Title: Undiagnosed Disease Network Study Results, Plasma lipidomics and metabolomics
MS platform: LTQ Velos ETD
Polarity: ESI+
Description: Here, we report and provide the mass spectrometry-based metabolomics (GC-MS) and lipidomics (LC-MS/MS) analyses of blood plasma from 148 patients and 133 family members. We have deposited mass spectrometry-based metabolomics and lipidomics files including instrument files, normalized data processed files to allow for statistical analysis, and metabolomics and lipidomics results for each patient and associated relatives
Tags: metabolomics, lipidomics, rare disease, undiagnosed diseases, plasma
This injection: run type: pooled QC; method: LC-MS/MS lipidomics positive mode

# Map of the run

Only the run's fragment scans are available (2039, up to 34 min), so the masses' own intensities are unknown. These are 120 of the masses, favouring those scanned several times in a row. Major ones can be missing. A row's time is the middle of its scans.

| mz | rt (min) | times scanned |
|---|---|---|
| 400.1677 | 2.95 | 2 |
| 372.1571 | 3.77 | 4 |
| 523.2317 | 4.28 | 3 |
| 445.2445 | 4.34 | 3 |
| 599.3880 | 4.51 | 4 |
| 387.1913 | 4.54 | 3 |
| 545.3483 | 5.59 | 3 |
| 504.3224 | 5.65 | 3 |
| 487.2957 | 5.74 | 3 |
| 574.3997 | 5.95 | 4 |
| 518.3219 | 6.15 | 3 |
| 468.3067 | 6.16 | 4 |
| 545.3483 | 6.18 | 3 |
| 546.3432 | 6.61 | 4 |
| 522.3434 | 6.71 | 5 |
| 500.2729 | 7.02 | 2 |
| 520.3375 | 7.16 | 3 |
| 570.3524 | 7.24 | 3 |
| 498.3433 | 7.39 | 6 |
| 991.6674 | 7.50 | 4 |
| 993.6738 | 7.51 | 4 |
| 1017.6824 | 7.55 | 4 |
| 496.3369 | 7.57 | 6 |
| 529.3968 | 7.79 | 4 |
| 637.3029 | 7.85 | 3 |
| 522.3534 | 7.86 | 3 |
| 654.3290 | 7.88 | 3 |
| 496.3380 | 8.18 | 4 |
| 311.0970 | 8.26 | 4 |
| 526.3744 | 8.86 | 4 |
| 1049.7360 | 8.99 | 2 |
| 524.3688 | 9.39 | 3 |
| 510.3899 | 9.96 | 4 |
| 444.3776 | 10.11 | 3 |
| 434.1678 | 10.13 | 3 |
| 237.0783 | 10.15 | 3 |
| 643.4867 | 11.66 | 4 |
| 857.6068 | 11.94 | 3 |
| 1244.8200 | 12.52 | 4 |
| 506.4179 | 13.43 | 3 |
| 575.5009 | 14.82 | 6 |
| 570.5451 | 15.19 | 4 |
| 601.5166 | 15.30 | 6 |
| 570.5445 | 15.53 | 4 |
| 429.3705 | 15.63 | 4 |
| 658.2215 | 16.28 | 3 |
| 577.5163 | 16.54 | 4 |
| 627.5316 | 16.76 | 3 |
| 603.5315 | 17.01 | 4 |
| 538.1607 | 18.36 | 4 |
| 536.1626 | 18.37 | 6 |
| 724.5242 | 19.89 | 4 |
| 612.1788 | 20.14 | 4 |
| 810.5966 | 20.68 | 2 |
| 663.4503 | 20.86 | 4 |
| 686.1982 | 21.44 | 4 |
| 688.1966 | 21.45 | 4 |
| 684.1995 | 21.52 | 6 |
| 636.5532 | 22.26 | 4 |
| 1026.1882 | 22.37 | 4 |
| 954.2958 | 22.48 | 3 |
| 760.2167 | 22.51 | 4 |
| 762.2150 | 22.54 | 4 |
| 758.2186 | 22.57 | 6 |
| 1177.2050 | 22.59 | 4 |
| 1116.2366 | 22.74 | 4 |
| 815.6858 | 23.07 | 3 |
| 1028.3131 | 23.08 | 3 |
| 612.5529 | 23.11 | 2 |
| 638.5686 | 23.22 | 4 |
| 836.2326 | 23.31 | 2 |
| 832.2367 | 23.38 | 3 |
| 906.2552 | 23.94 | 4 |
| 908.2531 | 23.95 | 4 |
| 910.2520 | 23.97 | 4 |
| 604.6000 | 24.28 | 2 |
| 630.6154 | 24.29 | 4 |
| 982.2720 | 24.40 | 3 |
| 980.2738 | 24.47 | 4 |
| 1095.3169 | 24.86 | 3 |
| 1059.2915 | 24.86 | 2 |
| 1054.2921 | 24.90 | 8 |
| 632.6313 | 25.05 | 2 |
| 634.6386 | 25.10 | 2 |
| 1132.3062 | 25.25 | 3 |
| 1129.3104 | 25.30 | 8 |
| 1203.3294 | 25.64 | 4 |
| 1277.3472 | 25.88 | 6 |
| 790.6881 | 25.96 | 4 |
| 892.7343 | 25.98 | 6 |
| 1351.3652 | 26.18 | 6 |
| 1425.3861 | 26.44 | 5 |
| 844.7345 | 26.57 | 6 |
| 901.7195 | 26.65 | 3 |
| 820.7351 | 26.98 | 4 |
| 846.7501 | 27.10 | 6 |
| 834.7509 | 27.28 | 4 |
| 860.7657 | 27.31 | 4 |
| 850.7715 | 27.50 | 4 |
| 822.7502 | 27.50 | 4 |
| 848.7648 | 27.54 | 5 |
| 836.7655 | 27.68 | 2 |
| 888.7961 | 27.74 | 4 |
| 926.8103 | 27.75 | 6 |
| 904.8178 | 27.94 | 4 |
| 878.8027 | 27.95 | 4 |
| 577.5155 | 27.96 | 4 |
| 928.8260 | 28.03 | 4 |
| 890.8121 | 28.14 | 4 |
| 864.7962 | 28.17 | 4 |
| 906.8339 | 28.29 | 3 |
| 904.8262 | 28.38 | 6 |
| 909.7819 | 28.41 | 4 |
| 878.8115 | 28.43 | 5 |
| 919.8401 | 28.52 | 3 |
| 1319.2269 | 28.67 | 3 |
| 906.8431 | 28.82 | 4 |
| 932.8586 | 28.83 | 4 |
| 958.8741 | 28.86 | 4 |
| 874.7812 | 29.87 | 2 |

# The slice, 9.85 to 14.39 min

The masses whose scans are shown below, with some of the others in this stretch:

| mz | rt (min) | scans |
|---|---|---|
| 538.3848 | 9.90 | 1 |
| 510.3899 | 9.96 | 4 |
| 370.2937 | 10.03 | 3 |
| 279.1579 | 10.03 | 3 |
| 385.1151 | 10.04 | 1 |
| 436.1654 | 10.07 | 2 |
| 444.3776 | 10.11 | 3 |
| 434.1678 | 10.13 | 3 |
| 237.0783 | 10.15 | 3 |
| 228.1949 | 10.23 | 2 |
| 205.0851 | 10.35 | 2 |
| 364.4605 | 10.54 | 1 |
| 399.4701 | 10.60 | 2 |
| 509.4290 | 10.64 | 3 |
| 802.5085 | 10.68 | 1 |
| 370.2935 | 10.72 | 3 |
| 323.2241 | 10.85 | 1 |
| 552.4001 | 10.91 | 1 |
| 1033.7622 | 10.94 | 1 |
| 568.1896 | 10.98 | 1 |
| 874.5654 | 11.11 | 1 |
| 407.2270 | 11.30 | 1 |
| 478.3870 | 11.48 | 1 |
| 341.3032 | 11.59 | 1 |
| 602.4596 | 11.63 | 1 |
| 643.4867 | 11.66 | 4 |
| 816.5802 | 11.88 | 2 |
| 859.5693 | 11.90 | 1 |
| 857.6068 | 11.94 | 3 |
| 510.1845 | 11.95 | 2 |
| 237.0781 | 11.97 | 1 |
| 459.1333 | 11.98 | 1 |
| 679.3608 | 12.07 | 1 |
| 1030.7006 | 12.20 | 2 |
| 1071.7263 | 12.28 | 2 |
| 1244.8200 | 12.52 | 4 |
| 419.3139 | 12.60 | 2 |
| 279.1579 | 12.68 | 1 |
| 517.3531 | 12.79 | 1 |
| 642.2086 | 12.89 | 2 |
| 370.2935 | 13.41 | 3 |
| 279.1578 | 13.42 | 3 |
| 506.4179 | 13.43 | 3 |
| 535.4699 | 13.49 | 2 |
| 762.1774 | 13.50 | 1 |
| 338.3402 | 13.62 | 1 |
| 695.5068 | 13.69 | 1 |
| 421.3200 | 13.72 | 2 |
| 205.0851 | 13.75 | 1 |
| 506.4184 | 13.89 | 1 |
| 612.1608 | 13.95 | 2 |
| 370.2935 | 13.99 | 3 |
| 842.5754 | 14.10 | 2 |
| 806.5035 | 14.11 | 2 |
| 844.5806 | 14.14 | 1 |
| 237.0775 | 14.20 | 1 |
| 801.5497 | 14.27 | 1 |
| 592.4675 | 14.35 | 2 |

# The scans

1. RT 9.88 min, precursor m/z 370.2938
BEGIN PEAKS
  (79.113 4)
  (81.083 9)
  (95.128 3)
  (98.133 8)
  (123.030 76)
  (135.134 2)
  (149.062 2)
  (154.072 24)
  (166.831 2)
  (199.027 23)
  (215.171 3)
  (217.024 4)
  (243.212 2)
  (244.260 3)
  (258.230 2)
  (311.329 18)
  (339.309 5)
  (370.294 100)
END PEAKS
Ion formula probably C21H40NO4+. This scan alone may not settle the call.

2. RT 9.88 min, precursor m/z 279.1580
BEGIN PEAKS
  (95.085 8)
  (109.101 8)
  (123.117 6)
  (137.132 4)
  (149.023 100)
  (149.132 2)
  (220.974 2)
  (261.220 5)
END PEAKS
[M+H]+ of C16H22O4; a weak lead is Dibutyl phthalate, CCCCOC(=O)c1ccccc1C(=O)OCCCC or something close to it.
Annotated peaks:
149.023: C8H5O3+
137.132: C10H17+
123.117: C9H15+
109.101: C8H13+
95.085: C7H11+

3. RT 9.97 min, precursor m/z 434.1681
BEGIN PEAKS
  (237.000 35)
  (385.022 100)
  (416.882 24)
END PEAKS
Ion formula probably C22H26F2N3O2S+. This scan alone may not settle the call. Some main peaks are unassigned, so the spectrum may be mixed.

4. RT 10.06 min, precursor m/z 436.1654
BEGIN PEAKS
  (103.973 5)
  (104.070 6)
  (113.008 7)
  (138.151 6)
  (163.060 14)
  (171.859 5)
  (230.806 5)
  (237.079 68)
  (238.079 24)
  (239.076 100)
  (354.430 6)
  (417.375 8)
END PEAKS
Ion formula probably C24H23FN3O4+. This scan alone may not settle the call.

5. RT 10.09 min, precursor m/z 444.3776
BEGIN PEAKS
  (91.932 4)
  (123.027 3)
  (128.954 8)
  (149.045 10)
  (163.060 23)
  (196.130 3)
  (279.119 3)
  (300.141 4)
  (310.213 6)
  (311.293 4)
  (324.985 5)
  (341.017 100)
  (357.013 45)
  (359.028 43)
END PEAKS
Reads as siloxane background ion.

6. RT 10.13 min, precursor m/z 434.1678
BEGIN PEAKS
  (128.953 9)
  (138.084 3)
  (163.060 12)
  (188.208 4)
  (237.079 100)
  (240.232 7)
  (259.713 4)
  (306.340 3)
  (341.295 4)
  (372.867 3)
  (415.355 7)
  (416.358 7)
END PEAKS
[M+H]+ of C22H25F2N3O2S; best candidate, uncertain: Lubeluzole, CN(c1nc2ccccc2s1)C1CCN(CC(O)COc2ccc(F)c(F)c2)CC1. This scan alone may not settle the call.
Possible structures for C22H25F2N3O2S [M+H]+ (probability):
Lubeluzole, CN(c1nc2ccccc2s1)C1CCN(CC(O)COc2ccc(F)c(F)c2)CC1, p=0.53
something else, p=0.47
Annotated peaks:
237.079: C15H11NO2+•

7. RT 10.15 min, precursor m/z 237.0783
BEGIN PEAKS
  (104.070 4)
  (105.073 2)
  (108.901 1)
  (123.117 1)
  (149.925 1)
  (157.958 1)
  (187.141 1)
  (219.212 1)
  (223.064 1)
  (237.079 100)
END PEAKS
Formula: undetermined. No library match.

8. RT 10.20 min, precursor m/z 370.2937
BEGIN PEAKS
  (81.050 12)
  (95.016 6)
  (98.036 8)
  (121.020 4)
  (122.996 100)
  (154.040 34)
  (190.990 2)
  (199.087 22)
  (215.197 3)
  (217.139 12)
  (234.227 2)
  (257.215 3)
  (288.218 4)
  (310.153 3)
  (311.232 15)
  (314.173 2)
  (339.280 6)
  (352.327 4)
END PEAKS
Ion formula probably C21H40NO4+. This scan alone may not settle the call.

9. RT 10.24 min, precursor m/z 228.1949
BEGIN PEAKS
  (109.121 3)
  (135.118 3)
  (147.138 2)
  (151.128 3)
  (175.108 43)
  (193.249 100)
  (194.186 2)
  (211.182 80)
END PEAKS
Ion formula probably C13H26NO2+. Some main peaks are unassigned, so the spectrum may be mixed.

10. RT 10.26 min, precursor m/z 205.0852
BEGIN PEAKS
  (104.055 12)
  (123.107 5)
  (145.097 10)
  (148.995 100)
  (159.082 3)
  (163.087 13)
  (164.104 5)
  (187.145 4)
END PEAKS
Ion formula probably C12H13O3+. This scan alone may not settle the call. Some main peaks are unassigned, so the spectrum may be mixed.

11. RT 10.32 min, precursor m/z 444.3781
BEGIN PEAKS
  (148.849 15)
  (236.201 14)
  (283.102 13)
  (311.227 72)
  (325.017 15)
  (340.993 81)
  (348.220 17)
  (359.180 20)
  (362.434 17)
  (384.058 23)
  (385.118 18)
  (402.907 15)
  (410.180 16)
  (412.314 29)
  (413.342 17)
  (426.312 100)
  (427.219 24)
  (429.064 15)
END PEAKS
Reads as siloxane background ion. This scan alone may not settle the call.

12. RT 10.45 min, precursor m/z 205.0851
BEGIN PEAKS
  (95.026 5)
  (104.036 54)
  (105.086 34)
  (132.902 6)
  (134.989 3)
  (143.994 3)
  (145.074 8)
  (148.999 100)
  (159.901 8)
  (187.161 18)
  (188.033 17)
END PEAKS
Ion formula probably C12H13O3+. This scan alone may not settle the call. Some main peaks are unassigned, so the spectrum may be mixed.

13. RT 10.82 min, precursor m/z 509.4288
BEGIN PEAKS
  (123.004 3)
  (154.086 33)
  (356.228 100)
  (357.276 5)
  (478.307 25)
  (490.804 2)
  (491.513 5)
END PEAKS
Ion formula probably C30H57N2O4+. This scan alone may not settle the call.

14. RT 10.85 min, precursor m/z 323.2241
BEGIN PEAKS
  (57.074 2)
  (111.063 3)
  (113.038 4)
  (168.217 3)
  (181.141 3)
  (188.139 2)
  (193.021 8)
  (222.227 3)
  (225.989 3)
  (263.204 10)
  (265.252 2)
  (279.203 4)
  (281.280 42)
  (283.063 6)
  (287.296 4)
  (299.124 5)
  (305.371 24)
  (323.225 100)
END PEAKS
Neutral losses: C2H4O2 to 263.204. Small ions: 113.038 C9H5+. Formula: undetermined. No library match.

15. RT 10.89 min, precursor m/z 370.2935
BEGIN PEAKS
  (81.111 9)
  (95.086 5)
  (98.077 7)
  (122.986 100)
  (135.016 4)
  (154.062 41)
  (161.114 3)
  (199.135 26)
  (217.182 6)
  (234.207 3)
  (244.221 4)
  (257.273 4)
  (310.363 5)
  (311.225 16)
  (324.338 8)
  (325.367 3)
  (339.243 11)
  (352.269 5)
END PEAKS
Ion formula probably C21H40NO4+.

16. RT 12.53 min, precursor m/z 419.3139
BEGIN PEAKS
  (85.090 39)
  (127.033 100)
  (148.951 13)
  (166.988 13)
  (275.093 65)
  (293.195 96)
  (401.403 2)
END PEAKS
Composition C26H43O4+; not identified further. This scan alone may not settle the call. Some main peaks are unassigned, so the spectrum may be mixed.

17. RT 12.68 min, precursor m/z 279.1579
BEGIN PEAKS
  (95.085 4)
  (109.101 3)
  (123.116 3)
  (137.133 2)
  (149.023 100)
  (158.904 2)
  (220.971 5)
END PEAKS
Likely formula C16H22O4 ([M+H]+, ion C16H23O4+).
Annotated peaks:
149.023: C8H5O3+
95.085: C7H11+

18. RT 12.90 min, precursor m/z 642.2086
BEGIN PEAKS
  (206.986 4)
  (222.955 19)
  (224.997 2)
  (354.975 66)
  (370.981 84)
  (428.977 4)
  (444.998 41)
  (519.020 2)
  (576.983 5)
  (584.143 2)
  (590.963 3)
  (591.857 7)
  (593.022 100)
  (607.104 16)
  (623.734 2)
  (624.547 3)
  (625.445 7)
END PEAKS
Reads as siloxane background ion. This scan alone may not settle the call.

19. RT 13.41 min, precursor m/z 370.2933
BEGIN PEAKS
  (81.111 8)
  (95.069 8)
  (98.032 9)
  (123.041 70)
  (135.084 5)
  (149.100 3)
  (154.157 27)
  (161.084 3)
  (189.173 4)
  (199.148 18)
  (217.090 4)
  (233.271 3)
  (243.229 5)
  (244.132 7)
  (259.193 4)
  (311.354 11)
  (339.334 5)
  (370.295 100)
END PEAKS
Ion formula probably C21H40NO4+. This scan alone may not settle the call.

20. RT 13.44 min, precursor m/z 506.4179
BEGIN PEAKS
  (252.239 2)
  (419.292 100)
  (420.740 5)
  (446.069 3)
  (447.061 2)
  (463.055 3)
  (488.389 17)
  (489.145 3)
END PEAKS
Ion formula probably C31H56NO4+. This scan alone may not settle the call. Some main peaks are unassigned, so the spectrum may be mixed.

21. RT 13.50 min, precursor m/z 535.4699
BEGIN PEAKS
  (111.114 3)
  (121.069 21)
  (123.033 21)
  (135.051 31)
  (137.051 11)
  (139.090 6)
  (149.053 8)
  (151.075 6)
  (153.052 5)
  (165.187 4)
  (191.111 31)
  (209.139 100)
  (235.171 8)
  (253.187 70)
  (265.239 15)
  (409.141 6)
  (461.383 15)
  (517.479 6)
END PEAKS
Composition C34H63O4+; not identified further. This scan alone may not settle the call. Some main peaks are unassigned, so the spectrum may be mixed.

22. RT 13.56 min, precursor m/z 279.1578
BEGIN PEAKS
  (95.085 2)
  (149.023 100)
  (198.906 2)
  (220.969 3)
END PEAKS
Likely formula C16H22O4 ([M+H]+, ion C16H23O4+). Class: Benzene and substituted derivatives.
Annotated peaks:
149.023: C8H5O3+

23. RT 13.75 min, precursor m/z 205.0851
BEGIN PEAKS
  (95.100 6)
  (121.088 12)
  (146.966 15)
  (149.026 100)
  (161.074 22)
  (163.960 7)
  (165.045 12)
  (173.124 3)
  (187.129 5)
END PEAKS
Composition C12H13O3+; not identified further. This scan alone may not settle the call. Some main peaks are unassigned, so the spectrum may be mixed.

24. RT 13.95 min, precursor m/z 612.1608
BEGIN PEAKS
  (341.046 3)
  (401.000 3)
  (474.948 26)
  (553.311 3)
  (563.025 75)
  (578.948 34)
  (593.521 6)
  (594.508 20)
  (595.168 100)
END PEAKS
Reads as siloxane background ion. This scan alone may not settle the call.

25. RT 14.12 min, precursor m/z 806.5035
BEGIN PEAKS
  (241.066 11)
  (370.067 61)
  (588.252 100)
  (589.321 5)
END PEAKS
Ion formula probably C48H69N3NaO6+. This scan alone may not settle the call.

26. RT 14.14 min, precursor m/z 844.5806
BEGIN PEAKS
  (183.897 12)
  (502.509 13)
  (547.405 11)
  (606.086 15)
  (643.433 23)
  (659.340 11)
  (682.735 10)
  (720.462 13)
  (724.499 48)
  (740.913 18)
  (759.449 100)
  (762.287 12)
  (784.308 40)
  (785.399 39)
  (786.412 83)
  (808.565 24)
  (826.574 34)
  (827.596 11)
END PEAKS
Ion formula probably C49H83NO8P+. This scan alone may not settle the call. Some main peaks are unassigned, so the spectrum may be mixed.

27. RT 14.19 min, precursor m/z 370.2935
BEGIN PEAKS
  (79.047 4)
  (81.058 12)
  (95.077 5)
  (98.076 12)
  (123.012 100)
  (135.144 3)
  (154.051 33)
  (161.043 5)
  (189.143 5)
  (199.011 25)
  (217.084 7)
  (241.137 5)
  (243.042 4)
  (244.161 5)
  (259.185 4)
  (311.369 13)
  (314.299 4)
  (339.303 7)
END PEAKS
Ion formula probably C21H40NO4+.

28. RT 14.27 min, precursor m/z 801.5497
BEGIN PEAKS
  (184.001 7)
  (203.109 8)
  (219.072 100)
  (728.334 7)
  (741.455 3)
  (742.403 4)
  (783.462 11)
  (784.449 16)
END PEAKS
Likely formula C48H69N3O6 ([M+NH4]+, ion C48H73N4O6+). This ion alone may not settle the call.
Annotated peaks:
219.072: C6H11N4O5+

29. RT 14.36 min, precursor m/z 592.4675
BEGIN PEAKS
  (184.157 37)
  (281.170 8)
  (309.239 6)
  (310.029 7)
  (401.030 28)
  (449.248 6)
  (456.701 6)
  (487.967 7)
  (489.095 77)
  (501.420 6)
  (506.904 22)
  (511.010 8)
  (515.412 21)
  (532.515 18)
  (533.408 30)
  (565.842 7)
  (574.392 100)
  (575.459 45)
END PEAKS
Composition C32H67NO6P+; not identified further. This scan alone may not settle the call. Some main peaks are unassigned, so the spectrum may be mixed.

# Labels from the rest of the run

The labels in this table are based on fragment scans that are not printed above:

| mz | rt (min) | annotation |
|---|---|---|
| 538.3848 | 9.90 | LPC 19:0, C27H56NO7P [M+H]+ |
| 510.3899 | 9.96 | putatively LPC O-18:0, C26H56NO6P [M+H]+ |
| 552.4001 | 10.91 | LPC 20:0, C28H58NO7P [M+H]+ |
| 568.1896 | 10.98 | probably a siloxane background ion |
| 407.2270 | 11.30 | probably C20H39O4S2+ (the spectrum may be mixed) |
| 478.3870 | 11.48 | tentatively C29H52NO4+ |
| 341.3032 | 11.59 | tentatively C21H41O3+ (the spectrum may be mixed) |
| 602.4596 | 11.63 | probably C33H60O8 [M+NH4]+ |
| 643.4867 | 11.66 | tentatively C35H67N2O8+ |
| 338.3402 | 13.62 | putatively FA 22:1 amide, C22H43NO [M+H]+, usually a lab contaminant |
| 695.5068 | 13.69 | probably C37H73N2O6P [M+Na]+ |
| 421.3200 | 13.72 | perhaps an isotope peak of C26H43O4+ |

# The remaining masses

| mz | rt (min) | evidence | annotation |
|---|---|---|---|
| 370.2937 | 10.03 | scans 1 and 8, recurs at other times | tentatively C21H40NO4+ (perhaps background, or a peak's tail) |
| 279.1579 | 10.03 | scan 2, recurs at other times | tentatively Dibutyl phthalate or an isomer, C16H22O4 [M+H]+, usually a lab contaminant (perhaps background, or a peak's tail) |
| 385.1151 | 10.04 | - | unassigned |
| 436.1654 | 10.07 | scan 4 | tentatively C24H23FN3O4+ |
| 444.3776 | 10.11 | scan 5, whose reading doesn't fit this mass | unassigned |
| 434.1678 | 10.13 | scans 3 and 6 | tentatively Lubeluzole, C22H25F2N3O2S [M+H]+ |
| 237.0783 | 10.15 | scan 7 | unassigned |
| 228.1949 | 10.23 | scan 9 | tentatively C13H26NO2+ (the spectrum may be mixed) |
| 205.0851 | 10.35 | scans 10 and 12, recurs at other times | tentatively C12H13O3+ (the spectrum may be mixed) (perhaps background, or a peak's tail) |
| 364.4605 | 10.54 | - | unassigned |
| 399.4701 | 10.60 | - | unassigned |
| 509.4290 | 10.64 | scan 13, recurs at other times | tentatively C30H57N2O4+ (perhaps background, or a peak's tail) |
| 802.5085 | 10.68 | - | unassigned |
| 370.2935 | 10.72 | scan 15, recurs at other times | tentatively C21H40NO4+ (perhaps background, or a peak's tail) |
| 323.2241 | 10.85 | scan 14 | unassigned |
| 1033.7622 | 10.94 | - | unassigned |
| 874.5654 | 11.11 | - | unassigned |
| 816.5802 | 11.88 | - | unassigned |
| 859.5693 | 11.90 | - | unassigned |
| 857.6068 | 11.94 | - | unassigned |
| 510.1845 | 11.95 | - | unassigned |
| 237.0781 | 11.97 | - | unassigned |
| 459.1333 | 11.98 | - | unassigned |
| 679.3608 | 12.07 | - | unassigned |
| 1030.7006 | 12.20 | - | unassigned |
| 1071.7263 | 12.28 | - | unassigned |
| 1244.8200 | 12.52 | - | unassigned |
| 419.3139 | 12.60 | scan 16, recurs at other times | probably C26H43O4+ (the spectrum may be mixed) (perhaps background, or a peak's tail) |
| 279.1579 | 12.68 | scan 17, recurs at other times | probably C16H22O4 [M+H]+ (perhaps background, or a peak's tail) |
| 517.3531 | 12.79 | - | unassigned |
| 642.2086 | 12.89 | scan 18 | probably a siloxane background ion |
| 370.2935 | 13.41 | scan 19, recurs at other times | tentatively C21H40NO4+ (perhaps background, or a peak's tail) |
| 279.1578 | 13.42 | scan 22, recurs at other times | probably C16H22O4 [M+H]+ (perhaps background, or a peak's tail) |
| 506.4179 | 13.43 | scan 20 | tentatively C31H56NO4+ (the spectrum may be mixed) |
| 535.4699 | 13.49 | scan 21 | probably C34H63O4+ (the spectrum may be mixed) |
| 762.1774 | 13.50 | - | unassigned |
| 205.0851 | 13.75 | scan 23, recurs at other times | probably C12H13O3+ (the spectrum may be mixed) (perhaps background, or a peak's tail) |
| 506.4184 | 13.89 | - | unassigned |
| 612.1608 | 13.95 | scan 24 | probably a siloxane background ion |
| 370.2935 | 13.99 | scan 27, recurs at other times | tentatively C21H40NO4+ (perhaps background, or a peak's tail) |
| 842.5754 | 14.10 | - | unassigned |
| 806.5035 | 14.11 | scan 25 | tentatively C48H69N3NaO6+ |
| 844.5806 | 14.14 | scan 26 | tentatively C49H83NO8P+ (the spectrum may be mixed) |
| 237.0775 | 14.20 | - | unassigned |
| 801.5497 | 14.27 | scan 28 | probably C48H69N3O6 [M+NH4]+ |
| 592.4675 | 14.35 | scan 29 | probably C32H67NO6P+ (the spectrum may be mixed) |